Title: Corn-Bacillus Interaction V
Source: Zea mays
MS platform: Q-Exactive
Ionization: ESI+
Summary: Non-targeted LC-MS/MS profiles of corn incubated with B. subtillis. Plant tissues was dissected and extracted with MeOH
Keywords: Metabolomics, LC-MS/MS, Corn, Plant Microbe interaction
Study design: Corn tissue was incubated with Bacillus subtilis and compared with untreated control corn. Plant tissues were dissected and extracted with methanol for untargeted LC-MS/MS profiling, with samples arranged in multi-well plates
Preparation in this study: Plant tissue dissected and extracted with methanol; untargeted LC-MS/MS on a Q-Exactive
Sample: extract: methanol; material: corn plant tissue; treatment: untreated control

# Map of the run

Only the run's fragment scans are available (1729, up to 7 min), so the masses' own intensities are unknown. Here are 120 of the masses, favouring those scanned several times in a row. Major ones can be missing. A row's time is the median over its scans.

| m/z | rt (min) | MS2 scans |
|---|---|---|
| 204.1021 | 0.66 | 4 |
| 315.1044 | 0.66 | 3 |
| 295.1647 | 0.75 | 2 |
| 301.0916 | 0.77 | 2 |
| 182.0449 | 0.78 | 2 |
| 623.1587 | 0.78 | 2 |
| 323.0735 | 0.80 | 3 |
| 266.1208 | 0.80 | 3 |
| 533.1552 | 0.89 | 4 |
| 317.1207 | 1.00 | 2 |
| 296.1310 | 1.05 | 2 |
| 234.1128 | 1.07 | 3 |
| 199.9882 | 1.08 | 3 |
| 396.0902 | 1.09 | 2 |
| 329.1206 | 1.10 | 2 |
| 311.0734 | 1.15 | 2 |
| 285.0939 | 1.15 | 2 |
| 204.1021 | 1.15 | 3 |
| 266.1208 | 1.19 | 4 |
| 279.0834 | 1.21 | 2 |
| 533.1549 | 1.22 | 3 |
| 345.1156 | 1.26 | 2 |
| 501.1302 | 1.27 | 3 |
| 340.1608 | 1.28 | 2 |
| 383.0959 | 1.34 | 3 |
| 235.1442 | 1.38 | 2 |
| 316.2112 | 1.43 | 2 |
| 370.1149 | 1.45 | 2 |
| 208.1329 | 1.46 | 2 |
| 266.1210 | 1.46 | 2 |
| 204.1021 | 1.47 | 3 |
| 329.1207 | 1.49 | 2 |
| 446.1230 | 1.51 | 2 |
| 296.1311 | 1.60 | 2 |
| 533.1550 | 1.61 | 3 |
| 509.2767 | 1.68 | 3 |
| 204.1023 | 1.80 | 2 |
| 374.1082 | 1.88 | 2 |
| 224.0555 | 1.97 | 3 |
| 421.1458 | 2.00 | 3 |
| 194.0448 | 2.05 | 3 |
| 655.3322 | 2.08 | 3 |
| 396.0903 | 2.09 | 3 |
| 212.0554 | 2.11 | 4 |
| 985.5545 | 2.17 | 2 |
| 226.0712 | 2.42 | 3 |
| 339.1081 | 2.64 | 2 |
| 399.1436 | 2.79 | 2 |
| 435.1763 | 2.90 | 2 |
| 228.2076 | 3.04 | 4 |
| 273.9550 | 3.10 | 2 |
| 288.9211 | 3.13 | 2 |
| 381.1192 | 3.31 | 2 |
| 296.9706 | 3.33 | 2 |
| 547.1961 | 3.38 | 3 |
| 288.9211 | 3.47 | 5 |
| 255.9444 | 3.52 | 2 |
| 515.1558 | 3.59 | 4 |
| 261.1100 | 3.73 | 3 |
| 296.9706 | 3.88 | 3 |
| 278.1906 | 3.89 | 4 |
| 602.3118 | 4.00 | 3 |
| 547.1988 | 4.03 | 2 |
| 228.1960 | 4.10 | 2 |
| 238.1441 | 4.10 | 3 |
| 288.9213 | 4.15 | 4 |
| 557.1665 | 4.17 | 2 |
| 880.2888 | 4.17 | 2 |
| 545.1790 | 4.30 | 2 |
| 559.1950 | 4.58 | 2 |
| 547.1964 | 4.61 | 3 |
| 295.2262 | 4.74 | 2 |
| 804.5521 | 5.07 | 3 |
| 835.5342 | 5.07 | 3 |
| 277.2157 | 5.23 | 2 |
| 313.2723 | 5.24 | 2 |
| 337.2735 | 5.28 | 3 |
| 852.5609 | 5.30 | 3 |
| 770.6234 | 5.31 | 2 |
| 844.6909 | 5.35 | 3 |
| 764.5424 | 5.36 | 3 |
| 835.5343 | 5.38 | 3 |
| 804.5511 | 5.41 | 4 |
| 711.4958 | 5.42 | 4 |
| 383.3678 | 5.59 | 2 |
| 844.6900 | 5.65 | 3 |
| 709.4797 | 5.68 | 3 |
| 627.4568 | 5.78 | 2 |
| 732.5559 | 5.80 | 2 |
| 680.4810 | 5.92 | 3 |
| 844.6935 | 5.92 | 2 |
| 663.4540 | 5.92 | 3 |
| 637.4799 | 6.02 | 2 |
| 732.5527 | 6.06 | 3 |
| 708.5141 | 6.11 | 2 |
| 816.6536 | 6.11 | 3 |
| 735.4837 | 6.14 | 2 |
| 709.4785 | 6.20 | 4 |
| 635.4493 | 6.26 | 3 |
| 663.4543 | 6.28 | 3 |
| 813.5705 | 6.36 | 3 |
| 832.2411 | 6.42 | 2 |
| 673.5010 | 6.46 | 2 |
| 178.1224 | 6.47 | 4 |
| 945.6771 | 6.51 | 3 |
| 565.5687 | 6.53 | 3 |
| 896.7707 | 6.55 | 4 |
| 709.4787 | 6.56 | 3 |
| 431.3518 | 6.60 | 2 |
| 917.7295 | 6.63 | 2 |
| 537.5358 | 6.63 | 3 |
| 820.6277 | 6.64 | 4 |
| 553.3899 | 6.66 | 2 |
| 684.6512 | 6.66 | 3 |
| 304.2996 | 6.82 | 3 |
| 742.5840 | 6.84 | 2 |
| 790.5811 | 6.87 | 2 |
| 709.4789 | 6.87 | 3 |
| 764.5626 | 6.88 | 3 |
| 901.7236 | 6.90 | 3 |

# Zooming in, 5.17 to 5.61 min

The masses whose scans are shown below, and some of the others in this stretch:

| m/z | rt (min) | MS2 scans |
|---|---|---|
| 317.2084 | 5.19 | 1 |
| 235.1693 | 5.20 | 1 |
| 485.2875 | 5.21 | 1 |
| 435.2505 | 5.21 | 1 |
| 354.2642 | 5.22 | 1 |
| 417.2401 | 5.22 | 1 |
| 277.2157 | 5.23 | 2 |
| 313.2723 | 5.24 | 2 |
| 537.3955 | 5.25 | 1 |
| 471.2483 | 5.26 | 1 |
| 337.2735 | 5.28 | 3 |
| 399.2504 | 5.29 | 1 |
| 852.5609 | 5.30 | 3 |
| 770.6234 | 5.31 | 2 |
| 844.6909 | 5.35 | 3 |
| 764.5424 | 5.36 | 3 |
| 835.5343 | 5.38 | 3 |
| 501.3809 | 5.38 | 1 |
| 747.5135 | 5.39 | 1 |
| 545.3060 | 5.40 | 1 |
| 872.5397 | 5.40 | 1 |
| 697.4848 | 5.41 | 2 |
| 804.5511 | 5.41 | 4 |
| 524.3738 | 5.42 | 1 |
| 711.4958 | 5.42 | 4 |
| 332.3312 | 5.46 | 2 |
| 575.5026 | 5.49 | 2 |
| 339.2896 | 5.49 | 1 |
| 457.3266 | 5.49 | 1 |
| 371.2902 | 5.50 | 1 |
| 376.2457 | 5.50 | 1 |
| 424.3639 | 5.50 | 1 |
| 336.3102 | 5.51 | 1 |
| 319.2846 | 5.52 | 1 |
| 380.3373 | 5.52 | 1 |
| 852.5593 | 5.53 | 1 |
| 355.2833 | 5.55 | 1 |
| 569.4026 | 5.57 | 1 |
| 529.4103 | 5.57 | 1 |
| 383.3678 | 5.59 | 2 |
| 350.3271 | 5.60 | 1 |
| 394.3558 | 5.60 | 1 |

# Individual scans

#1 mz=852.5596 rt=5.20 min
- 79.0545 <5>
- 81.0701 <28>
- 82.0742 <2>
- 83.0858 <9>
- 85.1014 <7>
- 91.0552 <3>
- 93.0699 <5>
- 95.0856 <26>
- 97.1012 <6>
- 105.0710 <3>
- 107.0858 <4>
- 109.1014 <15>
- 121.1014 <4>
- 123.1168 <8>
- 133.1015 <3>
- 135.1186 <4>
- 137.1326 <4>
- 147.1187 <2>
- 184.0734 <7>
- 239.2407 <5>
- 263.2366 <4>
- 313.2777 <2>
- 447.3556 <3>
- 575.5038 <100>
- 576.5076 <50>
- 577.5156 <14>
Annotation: [M+NH4]+ of PI 34:2, C43H79O13P (rule-based lipid annotation).
Peaks: 79.0545: C6H7+; 81.0701: C6H9+; 83.0858: C6H11+; 85.1014: C6H13+; 93.0699: C7H9+; 95.0856: C7H11+; 97.1012: C7H13+; 107.0858: C8H11+; 109.1014: C8H13+; 121.1014: C9H13+; 123.1168: C9H15+; 137.1326: C10H17+; 575.5038: C37H67O4+

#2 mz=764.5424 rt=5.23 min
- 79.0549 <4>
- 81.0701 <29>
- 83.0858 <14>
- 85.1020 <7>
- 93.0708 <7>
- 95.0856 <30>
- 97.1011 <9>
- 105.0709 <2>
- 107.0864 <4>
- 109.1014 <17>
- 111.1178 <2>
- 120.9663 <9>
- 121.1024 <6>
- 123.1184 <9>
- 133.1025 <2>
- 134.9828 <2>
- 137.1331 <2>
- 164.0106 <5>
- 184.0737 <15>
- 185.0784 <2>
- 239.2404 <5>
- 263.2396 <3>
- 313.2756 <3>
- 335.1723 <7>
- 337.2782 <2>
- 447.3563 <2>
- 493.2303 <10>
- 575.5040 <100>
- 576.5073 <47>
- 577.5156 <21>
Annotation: [M+NH4]+ of PG 34:2, C40H75O10P (rule-based lipid annotation).
Peaks: 79.0549: C6H7+; 81.0701: C6H9+; 83.0858: C6H11+; 85.1020: C6H13+; 93.0708: C7H9+; 95.0856: C7H11+; 97.1011: C7H13+; 109.1014: C8H13+; 164.0106: C4H7NO4P+; 575.5040: C37H67O4+

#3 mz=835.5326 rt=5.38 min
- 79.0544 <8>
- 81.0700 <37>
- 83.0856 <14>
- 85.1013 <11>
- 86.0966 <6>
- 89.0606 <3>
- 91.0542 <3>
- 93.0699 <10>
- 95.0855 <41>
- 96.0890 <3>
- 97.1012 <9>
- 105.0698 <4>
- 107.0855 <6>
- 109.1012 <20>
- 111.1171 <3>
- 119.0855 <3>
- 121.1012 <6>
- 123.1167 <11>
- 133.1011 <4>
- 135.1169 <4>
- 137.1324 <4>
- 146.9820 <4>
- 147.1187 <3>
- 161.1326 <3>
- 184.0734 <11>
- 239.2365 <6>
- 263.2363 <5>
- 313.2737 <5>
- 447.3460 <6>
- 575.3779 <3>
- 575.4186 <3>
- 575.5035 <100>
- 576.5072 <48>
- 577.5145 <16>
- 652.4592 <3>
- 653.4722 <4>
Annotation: Comes out with scan 1, and together they fit one molecule, C43H79O13P, as [M+NH4]+ there and [M+H]+ here. So this ion is probably C43H80O13P+.
Peaks: 79.0544: C6H7+; 81.0700: C6H9+; 83.0856: C6H11+; 85.1013: C6H13+; 93.0699: C7H9+; 95.0855: C7H11+; 97.1012: C7H13+; 107.0855: C8H11+; 109.1012: C8H13+; 121.1012: C9H13+; 123.1167: C9H15+; 133.1011: C10H13+; 137.1324: C10H17+; 239.2365: C16H31O+; 263.2363: C18H31O+; 313.2737: C19H37O3+; 447.3460: C28H47O4+; 575.5035: C37H67O4+

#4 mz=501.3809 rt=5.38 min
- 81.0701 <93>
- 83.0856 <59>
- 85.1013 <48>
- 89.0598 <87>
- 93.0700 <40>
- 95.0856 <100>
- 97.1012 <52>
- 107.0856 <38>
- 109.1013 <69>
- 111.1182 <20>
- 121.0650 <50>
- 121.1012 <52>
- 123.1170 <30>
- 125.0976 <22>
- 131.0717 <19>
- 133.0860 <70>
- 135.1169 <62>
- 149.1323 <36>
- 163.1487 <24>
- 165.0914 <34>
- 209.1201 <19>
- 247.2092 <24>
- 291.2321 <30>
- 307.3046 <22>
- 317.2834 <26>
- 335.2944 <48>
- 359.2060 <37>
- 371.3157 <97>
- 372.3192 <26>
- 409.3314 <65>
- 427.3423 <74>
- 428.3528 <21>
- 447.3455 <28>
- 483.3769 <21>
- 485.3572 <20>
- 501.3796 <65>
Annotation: Small ions: 165.0914 C10H13O2+, 163.1487 C12H19+, 149.1323 C11H17+, 135.1169 C10H15+, 133.0860 C6H13O3+, 123.1170 C9H15+, 121.1012 C9H13+, 121.0650 C8H9O+, 109.1013 C8H13+, 107.0856 C8H11+, 97.1012 C7H13+, 95.0856 C7H11+, 93.0700 C7H9+, 89.0598 C4H9O2+, 85.1013 C6H13+, 83.0856 C6H11+, 81.0701 C6H9+. Commonly read as 133.0860 (polyethylene glycol unit), 89.0598 (polyethylene glycol unit), though other structures fit. No formula scored well. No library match.

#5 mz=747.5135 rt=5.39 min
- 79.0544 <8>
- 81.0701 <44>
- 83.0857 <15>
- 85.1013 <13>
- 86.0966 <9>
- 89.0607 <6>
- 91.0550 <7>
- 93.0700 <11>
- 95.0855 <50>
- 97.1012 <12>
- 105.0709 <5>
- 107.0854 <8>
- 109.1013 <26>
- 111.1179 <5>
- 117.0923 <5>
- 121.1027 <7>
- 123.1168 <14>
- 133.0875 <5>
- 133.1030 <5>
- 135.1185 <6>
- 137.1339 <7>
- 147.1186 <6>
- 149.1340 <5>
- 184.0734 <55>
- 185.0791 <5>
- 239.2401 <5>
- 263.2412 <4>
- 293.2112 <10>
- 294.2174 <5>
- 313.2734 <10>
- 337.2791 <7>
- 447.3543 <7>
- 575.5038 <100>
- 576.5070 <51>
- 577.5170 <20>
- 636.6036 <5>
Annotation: Comes out with scan 2, and together they fit one molecule, C40H75O10P, as [M+NH4]+ there and [M+H]+ here. From this scan alone: Small ions: 123.1168 C9H15+, 109.1013 C8H13+, 107.0854 C8H11+, 97.1012 C7H13+, 95.0855 C7H11+, 93.0700 C7H9+, 86.0966 C5H12N+, 85.1013 C6H13+, 83.0857 C6H11+, 81.0701 C6H9+, 79.0544 C6H7+. No formula scored well. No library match.

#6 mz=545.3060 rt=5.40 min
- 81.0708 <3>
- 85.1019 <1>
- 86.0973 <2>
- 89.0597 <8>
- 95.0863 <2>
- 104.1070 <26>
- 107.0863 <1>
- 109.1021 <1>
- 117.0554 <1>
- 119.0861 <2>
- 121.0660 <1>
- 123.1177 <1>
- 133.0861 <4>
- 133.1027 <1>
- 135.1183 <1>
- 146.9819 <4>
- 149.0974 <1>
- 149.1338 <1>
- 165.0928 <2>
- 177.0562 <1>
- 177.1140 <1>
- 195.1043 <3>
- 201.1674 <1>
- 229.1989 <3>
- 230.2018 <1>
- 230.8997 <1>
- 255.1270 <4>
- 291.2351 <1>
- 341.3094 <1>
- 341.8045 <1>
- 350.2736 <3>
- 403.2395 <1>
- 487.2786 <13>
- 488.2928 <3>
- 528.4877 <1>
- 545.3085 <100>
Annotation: Small ions: 133.0861 C6H13O3+, 119.0861 C9H11+, 104.1070 C5H14NO+, 89.0597 C4H9O2+. Commonly read as 133.0861 (polyethylene glycol unit), 104.1070 (choline), 89.0597 (polyethylene glycol unit), though other structures fit. No formula scored well. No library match.

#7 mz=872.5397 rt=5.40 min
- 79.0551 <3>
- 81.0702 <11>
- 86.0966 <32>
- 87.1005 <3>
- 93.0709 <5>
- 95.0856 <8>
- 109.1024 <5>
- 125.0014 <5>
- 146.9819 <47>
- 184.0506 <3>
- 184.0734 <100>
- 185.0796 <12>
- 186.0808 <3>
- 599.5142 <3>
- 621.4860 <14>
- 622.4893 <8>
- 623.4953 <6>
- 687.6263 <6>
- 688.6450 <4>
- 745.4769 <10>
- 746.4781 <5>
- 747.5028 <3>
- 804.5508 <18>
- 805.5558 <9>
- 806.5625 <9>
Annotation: Small ions: 95.0856 C7H11+, 86.0966 C5H12N+, 81.0702 C6H9+. No formula scored well. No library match.

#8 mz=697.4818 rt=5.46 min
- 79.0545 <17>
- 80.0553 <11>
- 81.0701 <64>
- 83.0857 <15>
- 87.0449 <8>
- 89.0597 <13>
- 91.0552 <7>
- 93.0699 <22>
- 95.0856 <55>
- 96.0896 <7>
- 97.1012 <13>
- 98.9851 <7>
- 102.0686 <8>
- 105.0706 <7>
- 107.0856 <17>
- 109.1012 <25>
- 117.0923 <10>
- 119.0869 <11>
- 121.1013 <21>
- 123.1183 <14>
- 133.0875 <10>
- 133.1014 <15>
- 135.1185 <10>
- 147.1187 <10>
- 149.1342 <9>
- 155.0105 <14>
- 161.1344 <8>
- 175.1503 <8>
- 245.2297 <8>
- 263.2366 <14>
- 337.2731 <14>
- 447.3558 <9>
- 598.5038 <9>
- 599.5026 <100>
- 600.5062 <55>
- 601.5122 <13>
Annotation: A weak lead: PA 36:4, C39H69O8P, [M+H]+. (p = 0.57).
Peaks: 79.0545: C6H7+; 81.0701: C6H9+; 83.0857: C6H11+; 87.0449: C4H7O2+; 91.0552: C7H7+; 93.0699: C7H9+; 95.0856: C7H11+; 97.1012: C7H13+; 98.9851: H4O4P+; 105.0706: C8H9+; 107.0856: C8H11+; 109.1012: C8H13+; 121.1013: C9H13+; 133.1014: C10H13+; 155.0105: C3H8O5P+; 263.2366: C18H31O+; 337.2731: C21H37O3+; 599.5026: C39H67O4+ (loss of H3PO4)

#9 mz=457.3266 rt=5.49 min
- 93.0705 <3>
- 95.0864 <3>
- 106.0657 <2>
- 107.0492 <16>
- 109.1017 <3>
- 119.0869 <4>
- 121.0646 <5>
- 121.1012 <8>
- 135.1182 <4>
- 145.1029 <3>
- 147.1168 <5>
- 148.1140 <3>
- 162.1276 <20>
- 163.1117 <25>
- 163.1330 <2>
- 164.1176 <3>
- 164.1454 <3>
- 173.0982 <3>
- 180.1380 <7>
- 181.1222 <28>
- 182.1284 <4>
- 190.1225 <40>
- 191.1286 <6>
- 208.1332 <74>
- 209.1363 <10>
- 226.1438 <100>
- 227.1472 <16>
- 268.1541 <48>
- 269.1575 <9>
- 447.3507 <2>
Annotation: Best ion formula, uncertain: C24H45N2O6+. This ion alone may not settle the call. (p = 0.66).
Peaks: 107.0492: C7H7O+; 121.0646: C8H9O+; 121.1012: C9H13+; 147.1168: C11H15+; 162.1276: C11H16N+; 163.1117: C11H15O+; 180.1380: C11H18NO+; 181.1222: C11H17O2+; 190.1225: C12H16NO+; 208.1332: C12H18NO2+; 226.1438: C12H20NO3+; 268.1541: C14H22NO4+ (loss of C10H23NO2)

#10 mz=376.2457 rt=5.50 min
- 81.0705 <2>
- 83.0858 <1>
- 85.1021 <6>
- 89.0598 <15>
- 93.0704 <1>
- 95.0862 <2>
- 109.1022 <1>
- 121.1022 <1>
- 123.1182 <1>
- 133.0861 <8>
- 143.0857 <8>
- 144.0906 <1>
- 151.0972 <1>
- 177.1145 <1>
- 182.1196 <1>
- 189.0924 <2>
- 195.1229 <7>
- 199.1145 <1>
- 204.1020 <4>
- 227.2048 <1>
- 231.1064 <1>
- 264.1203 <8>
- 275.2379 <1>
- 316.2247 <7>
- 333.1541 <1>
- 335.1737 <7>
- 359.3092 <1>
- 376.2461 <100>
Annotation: Likely formula C20H35NO4 ([M+Na]+, ion C20H35NNaO4+). (p = 0.80).
Peaks: 81.0705: C6H9+; 83.0858: C6H11+; 85.1021: C6H13+; 93.0704: C7H9+; 95.0862: C7H11+; 109.1022: C8H13+; 121.1022: C9H13+; 143.0857: C11H11+; 151.0972: C6H15O4+; 204.1020: C12H14NO2+; 264.1203: C12H19NNaO4+ (loss of C8H16); 275.2379: C19H31O+ (loss of CH4NNaO3); 316.2247: C18H31NNaO2+ (loss of C2H4O2); 376.2461: C20H35NNaO4+ precursor

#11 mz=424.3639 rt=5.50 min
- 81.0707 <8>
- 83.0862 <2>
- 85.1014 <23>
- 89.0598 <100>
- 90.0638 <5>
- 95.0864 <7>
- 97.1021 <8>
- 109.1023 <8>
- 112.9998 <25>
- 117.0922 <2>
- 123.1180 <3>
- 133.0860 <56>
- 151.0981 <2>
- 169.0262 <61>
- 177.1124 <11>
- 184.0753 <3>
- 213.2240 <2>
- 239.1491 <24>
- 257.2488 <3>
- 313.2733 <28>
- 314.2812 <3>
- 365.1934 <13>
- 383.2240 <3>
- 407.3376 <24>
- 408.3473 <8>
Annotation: [M+NH4]+ of C22H46O6; probably Laureth-5, CCCCCCCCCCCCOCCOCCOCCOCCOCCO or a near isomer. (p = 0.76).
Peaks: 81.0707: C6H9+; 85.1014: C6H13+; 95.0864: C7H11+; 97.1021: C7H13+; 239.1491: C10H23O6+ (loss of C12H27N); 313.2733: C19H37O3+; 407.3376: C22H47O6+ (loss of NH3)

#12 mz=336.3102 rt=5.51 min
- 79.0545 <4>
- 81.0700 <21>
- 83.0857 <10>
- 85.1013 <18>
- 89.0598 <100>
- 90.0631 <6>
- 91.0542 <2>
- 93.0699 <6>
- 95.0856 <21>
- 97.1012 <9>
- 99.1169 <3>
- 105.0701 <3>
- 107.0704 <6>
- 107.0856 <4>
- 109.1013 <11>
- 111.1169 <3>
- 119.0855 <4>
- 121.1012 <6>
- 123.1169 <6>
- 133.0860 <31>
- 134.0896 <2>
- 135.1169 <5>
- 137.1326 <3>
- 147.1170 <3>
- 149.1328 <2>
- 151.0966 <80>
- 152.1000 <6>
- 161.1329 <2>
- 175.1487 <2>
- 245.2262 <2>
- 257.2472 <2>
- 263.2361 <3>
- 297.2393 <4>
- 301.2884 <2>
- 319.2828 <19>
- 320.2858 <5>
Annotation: [M+NH4]+ of C18H38O4; probably Triethylene Glycol Monododecyl Ether, CCCCCCCCCCCCOCCOCCOCCO or a near isomer. (p = 0.78).
Peaks: 81.0700: C6H9+; 83.0857: C6H11+; 85.1013: C6H13+; 93.0699: C7H9+; 95.0856: C7H11+; 97.1012: C7H13+; 107.0704: C4H11O3+; 107.0856: C8H11+; 109.1013: C8H13+; 121.1012: C9H13+; 123.1169: C9H15+; 135.1169: C10H15+; 151.0966: C6H15O4+ (loss of C12H27N)

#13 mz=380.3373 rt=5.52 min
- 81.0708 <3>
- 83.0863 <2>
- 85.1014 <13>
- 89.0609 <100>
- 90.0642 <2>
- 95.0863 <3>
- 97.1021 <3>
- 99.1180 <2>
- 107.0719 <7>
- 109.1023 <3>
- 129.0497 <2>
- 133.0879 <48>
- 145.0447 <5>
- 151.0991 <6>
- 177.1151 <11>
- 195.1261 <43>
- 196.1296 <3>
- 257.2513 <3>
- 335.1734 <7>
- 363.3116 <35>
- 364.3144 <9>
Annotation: Best ion formula, uncertain: C20H46NO5+. A better scan would help confirm this.

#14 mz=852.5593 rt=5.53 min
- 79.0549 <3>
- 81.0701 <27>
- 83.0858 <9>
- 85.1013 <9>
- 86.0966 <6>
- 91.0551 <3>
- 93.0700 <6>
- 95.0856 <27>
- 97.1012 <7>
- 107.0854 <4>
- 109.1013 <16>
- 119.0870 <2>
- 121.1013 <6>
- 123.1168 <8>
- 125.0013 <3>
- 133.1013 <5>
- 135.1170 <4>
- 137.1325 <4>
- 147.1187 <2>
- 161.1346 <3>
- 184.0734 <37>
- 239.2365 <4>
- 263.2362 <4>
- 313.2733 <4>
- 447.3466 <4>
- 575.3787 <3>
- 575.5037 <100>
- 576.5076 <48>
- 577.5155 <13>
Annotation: Best ion formula, uncertain: C43H83NO13P+. A better scan would help confirm this. (p = 0.86).
Peaks: 81.0701: C6H9+; 83.0858: C6H11+; 85.1013: C6H13+; 93.0700: C7H9+; 95.0856: C7H11+; 97.1012: C7H13+; 107.0854: C8H11+; 109.1013: C8H13+; 121.1013: C9H13+; 123.1168: C9H15+; 133.1013: C10H13+; 184.0734: C5H15NO4P+; 239.2365: C16H31O+; 575.5037: C37H67O4+

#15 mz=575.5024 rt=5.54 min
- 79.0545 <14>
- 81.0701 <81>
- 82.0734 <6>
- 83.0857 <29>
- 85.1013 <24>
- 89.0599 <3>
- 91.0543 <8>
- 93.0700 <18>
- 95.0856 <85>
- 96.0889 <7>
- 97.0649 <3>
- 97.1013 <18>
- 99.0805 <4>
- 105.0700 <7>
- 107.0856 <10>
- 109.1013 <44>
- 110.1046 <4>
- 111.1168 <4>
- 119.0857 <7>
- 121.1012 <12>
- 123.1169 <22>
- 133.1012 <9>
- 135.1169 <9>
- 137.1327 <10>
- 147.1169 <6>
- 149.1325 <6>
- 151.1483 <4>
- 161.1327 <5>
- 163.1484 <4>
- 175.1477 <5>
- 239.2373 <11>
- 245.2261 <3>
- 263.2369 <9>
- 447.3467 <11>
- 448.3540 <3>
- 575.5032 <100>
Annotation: Best ion formula, uncertain: C37H67O4+. The call may need more than this one scan. (p = 0.52).
Peaks: 79.0545: C6H7+; 81.0701: C6H9+; 83.0857: C6H11+; 85.1013: C6H13+; 91.0543: C7H7+; 93.0700: C7H9+; 95.0856: C7H11+; 97.1013: C7H13+; 99.0805: C6H11O+; 105.0700: C8H9+; 107.0856: C8H11+; 109.1013: C8H13+; 111.1168: C8H15+; 119.0857: C9H11+; 121.1012: C9H13+; 123.1169: C9H15+; 133.1012: C10H13+; 135.1169: C10H15+; 137.1327: C10H17+; 147.1169: C11H15+; 149.1325: C11H17+; 151.1483: C11H19+; 161.1327: C12H17+; 163.1484: C12H19+; 175.1477: C13H19+; 239.2373: C16H31O+; 245.2261: C18H29+; 263.2369: C18H31O+; 447.3467: C28H47O4+ (loss of C9H20); 575.5032: C37H67O4+ precursor

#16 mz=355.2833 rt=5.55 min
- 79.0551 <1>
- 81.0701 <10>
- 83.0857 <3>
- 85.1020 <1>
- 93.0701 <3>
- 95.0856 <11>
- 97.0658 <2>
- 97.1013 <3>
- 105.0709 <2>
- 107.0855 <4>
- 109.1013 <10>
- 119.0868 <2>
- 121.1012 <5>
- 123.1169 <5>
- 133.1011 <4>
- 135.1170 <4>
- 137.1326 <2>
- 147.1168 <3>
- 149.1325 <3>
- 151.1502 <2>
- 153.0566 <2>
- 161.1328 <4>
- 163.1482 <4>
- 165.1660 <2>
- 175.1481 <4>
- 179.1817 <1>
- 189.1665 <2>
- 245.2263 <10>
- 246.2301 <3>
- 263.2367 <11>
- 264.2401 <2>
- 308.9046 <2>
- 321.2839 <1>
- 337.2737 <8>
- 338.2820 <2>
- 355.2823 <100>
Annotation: Lipid MG 18:2 (C21H38O4, [M+H]+), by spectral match. Double-bond position and branching are not determined.
Peaks: 79.0551: C6H7+; 81.0701: C6H9+; 83.0857: C6H11+; 85.1020: C6H13+; 93.0701: C7H9+; 95.0856: C7H11+; 97.0658: C6H9O+; 97.1013: C7H13+; 105.0709: C8H9+; 107.0855: C8H11+; 109.1013: C8H13+; 121.1012: C9H13+; 123.1169: C9H15+; 133.1011: C10H13+; 135.1170: C10H15+; 137.1326: C10H17+; 147.1168: C11H15+; 149.1325: C11H17+; 161.1328: C12H17+; 163.1482: C12H19+ (loss of C9H20O4); 175.1481: C13H19+; 245.2263: C18H29+; 263.2367: C18H31O+ (loss of C3H8O3); 337.2737: C21H37O3+ (loss of H2O); 355.2823: C21H39O4+ precursor

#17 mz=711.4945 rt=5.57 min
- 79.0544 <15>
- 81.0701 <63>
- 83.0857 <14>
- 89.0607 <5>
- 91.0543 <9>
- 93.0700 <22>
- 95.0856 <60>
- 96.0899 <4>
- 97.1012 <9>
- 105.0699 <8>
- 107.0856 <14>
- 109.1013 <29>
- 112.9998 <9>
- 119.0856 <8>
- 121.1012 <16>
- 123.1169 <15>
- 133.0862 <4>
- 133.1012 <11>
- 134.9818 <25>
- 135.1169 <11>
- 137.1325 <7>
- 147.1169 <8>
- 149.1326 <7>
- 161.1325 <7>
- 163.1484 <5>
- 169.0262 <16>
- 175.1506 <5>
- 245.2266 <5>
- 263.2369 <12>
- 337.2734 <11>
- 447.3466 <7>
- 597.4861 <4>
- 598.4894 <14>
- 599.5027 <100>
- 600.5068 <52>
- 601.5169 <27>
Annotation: [M+H]+ of C40H71O8P; a weak lead is CCCCCC=CCC=CCCCCCCCC(=O)OCC(COP(=O)(O)OC)OC(=O)CCCCCCCC=CCC=CCCCCC or something close to it. (p = 0.56).
Peaks: 79.0544: C6H7+; 81.0701: C6H9+; 83.0857: C6H11+; 91.0543: C7H7+; 93.0700: C7H9+; 95.0856: C7H11+; 97.1012: C7H13+; 105.0699: C8H9+; 107.0856: C8H11+; 109.1013: C8H13+; 112.9998: CH6O4P+; 119.0856: C9H11+; 121.1012: C9H13+; 123.1169: C9H15+; 133.1012: C10H13+; 135.1169: C10H15+; 137.1325: C10H17+; 147.1169: C11H15+; 149.1326: C11H17+; 161.1325: C12H17+; 163.1484: C12H19+; 169.0262: C4H10O5P+; 245.2266: C18H29+; 263.2369: C18H31O+; 337.2734: C21H37O3+; 447.3466: C28H47O4+; 599.5027: C39H67O4+ (loss of CH5O4P)

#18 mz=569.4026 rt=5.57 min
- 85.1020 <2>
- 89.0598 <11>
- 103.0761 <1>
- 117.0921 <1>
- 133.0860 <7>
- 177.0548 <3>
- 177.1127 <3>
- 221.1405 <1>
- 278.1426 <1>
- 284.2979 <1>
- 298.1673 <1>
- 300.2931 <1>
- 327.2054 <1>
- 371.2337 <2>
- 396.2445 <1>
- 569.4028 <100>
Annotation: [M+Na]+ of C30H58O8; a weak lead is bis(2,3-dihydroxypropyl) tetracosanedioate, O=C(CCCCCCCCCCCCCCCCCCCCCCC(=O)OCC(O)CO)OCC(O)CO or something close to it. This ion alone may not settle the call. (p = 0.51).
Peaks: 85.1020: C6H13+; 103.0761: C5H11O2+; 177.0548: C10H9O3+; 569.4028: C30H58NaO8+ precursor

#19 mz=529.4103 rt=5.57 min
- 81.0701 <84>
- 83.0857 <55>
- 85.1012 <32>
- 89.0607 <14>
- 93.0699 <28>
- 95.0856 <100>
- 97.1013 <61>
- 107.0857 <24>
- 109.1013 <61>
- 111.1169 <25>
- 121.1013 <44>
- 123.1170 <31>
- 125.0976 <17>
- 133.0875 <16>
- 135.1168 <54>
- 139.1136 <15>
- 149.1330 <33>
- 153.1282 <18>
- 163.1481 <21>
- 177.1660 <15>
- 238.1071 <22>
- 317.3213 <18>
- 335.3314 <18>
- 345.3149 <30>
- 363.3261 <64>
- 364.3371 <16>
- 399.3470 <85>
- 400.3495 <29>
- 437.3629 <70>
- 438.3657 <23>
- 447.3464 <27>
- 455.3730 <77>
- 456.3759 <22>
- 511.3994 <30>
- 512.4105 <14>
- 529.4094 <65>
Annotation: Best ion formula, uncertain: C30H57O7+. (p = 0.56).
Peaks: 81.0701: C6H9+; 83.0857: C6H11+; 85.1012: C6H13+; 93.0699: C7H9+; 95.0856: C7H11+; 97.1013: C7H13+; 107.0857: C8H11+; 109.1013: C8H13+; 111.1169: C8H15+; 121.1013: C9H13+; 123.1170: C9H15+; 135.1168: C10H15+; 149.1330: C11H17+; 153.1282: C10H17O+; 163.1481: C12H19+; 317.3213: C23H41+; 335.3314: C23H43O+ (loss of C7H14O6); 363.3261: C24H43O2+ (loss of C6H14O5); 399.3470: C24H47O4+ (loss of C6H10O3); 437.3629: C27H49O4+ (loss of C3H8O3); 447.3464: C28H47O4+; 455.3730: C27H51O5+ (loss of C3H6O2); 511.3994: C30H55O6+ (loss of H2O); 529.4094: C30H57O7+ precursor

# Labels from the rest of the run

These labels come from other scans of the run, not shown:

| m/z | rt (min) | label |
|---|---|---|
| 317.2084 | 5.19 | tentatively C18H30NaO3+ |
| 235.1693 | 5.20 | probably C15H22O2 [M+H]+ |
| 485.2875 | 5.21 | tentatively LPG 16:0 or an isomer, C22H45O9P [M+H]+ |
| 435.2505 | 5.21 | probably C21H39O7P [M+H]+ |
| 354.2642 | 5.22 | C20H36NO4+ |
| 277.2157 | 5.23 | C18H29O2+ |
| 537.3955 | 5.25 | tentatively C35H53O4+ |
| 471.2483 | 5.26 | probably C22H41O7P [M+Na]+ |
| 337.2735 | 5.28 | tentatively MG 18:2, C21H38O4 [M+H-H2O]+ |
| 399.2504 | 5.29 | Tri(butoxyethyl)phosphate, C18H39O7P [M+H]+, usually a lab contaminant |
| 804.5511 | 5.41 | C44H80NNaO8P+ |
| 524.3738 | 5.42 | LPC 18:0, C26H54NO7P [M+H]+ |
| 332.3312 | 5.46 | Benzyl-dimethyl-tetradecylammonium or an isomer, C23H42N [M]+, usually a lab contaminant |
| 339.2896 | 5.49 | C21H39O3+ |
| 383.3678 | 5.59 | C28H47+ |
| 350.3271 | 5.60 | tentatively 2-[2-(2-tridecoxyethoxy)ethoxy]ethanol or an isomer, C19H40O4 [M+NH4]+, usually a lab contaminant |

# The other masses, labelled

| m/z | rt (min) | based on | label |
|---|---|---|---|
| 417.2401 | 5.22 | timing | probably [M+H-H2O]+ of the molecule that gives 435.2505 (C21H39O7P) |
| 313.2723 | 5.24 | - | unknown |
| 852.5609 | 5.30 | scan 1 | PI 34:2, C43H79O13P [M+NH4]+ |
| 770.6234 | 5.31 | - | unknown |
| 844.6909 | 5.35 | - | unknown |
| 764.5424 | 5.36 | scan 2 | PG 34:2 or its isomer BMP, C40H75O10P [M+NH4]+ |
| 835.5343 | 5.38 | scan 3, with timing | probably [M+H]+ of the molecule that gives 852.5609 (PI 34:2) |
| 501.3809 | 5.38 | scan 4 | unknown |
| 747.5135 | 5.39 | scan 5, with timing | probably [M+H]+ of the molecule that gives 764.5424 (PG 34:2 or its isomer BMP) |
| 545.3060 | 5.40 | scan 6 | unknown |
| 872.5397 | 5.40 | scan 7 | unknown |
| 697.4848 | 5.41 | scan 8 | tentatively PA 36:4, C39H69O8P [M+H]+ |
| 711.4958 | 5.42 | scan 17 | tentatively CCCCCC=CCC=CCCCCCCCC(=O)OCC(COP(=O)(O)OC)OC(=O)CCCCCCCC=CCC=CCCCCC or an isomer, C40H71O8P [M+H]+ |
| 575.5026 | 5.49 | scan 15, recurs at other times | tentatively C37H67O4+ (perhaps background, or a peak's tail) |
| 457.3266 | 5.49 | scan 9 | tentatively C24H45N2O6+ |
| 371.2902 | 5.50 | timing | probably [M+NH4]+ of the molecule that gives 376.2457 (C20H35NO4) |
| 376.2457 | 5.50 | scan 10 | probably C20H35NO4 [M+Na]+ |
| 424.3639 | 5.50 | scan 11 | likely Laureth-5 or an isomer, C22H46O6 [M+NH4]+, usually a lab contaminant |
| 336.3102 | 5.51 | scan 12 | likely Triethylene Glycol Monododecyl Ether or an isomer, C18H38O4 [M+NH4]+, usually a lab contaminant |
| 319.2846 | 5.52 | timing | probably [M+H]+ of the molecule that gives 336.3102 (likely Triethylene Glycol Monododecyl Ether or an isomer), usually a lab contaminant |
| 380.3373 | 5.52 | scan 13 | tentatively C20H46NO5+ |
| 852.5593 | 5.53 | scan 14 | tentatively C43H83NO13P+ |
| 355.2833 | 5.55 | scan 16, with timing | putatively MG 18:2, C21H38O4 [M+H]+, though it may just be [M+Na]+ of the molecule that gives 350.3271 (tentatively 2-[2-(2-tridecoxyethoxy)ethoxy]ethanol or an isomer), usually a lab contaminant |
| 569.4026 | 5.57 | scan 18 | tentatively bis(2,3-dihydroxypropyl) tetracosanedioate or an isomer, C30H58O8 [M+Na]+ |
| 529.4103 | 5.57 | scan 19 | tentatively C30H57O7+ |
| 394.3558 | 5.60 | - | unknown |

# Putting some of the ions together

- At 5.21 min, 2 masses probably come from one molecule, C21H39O7P: 435.2505 [M+H]+ and 417.2401 [M+H-H2O]+.
- At 5.30 min, 2 masses probably come from one molecule, PI 34:2 (C43H79O13P): 852.5609 [M+NH4]+ and 835.5343 [M+H]+.
- At 5.36 min, 2 masses probably come from one molecule, PG 34:2 or its isomer BMP (C40H75O10P): 764.5424 [M+NH4]+ and 747.5135 [M+H]+.
- At 5.50 min, 2 masses probably come from one molecule, C20H35NO4: 376.2457 [M+Na]+ and 371.2902 [M+NH4]+.
- At 5.51 min, 2 masses probably come from one molecule, likely Triethylene Glycol Monododecyl Ether or an isomer (C18H38O4), usually a lab contaminant: 336.3102 [M+NH4]+ and 319.2846 [M+H]+.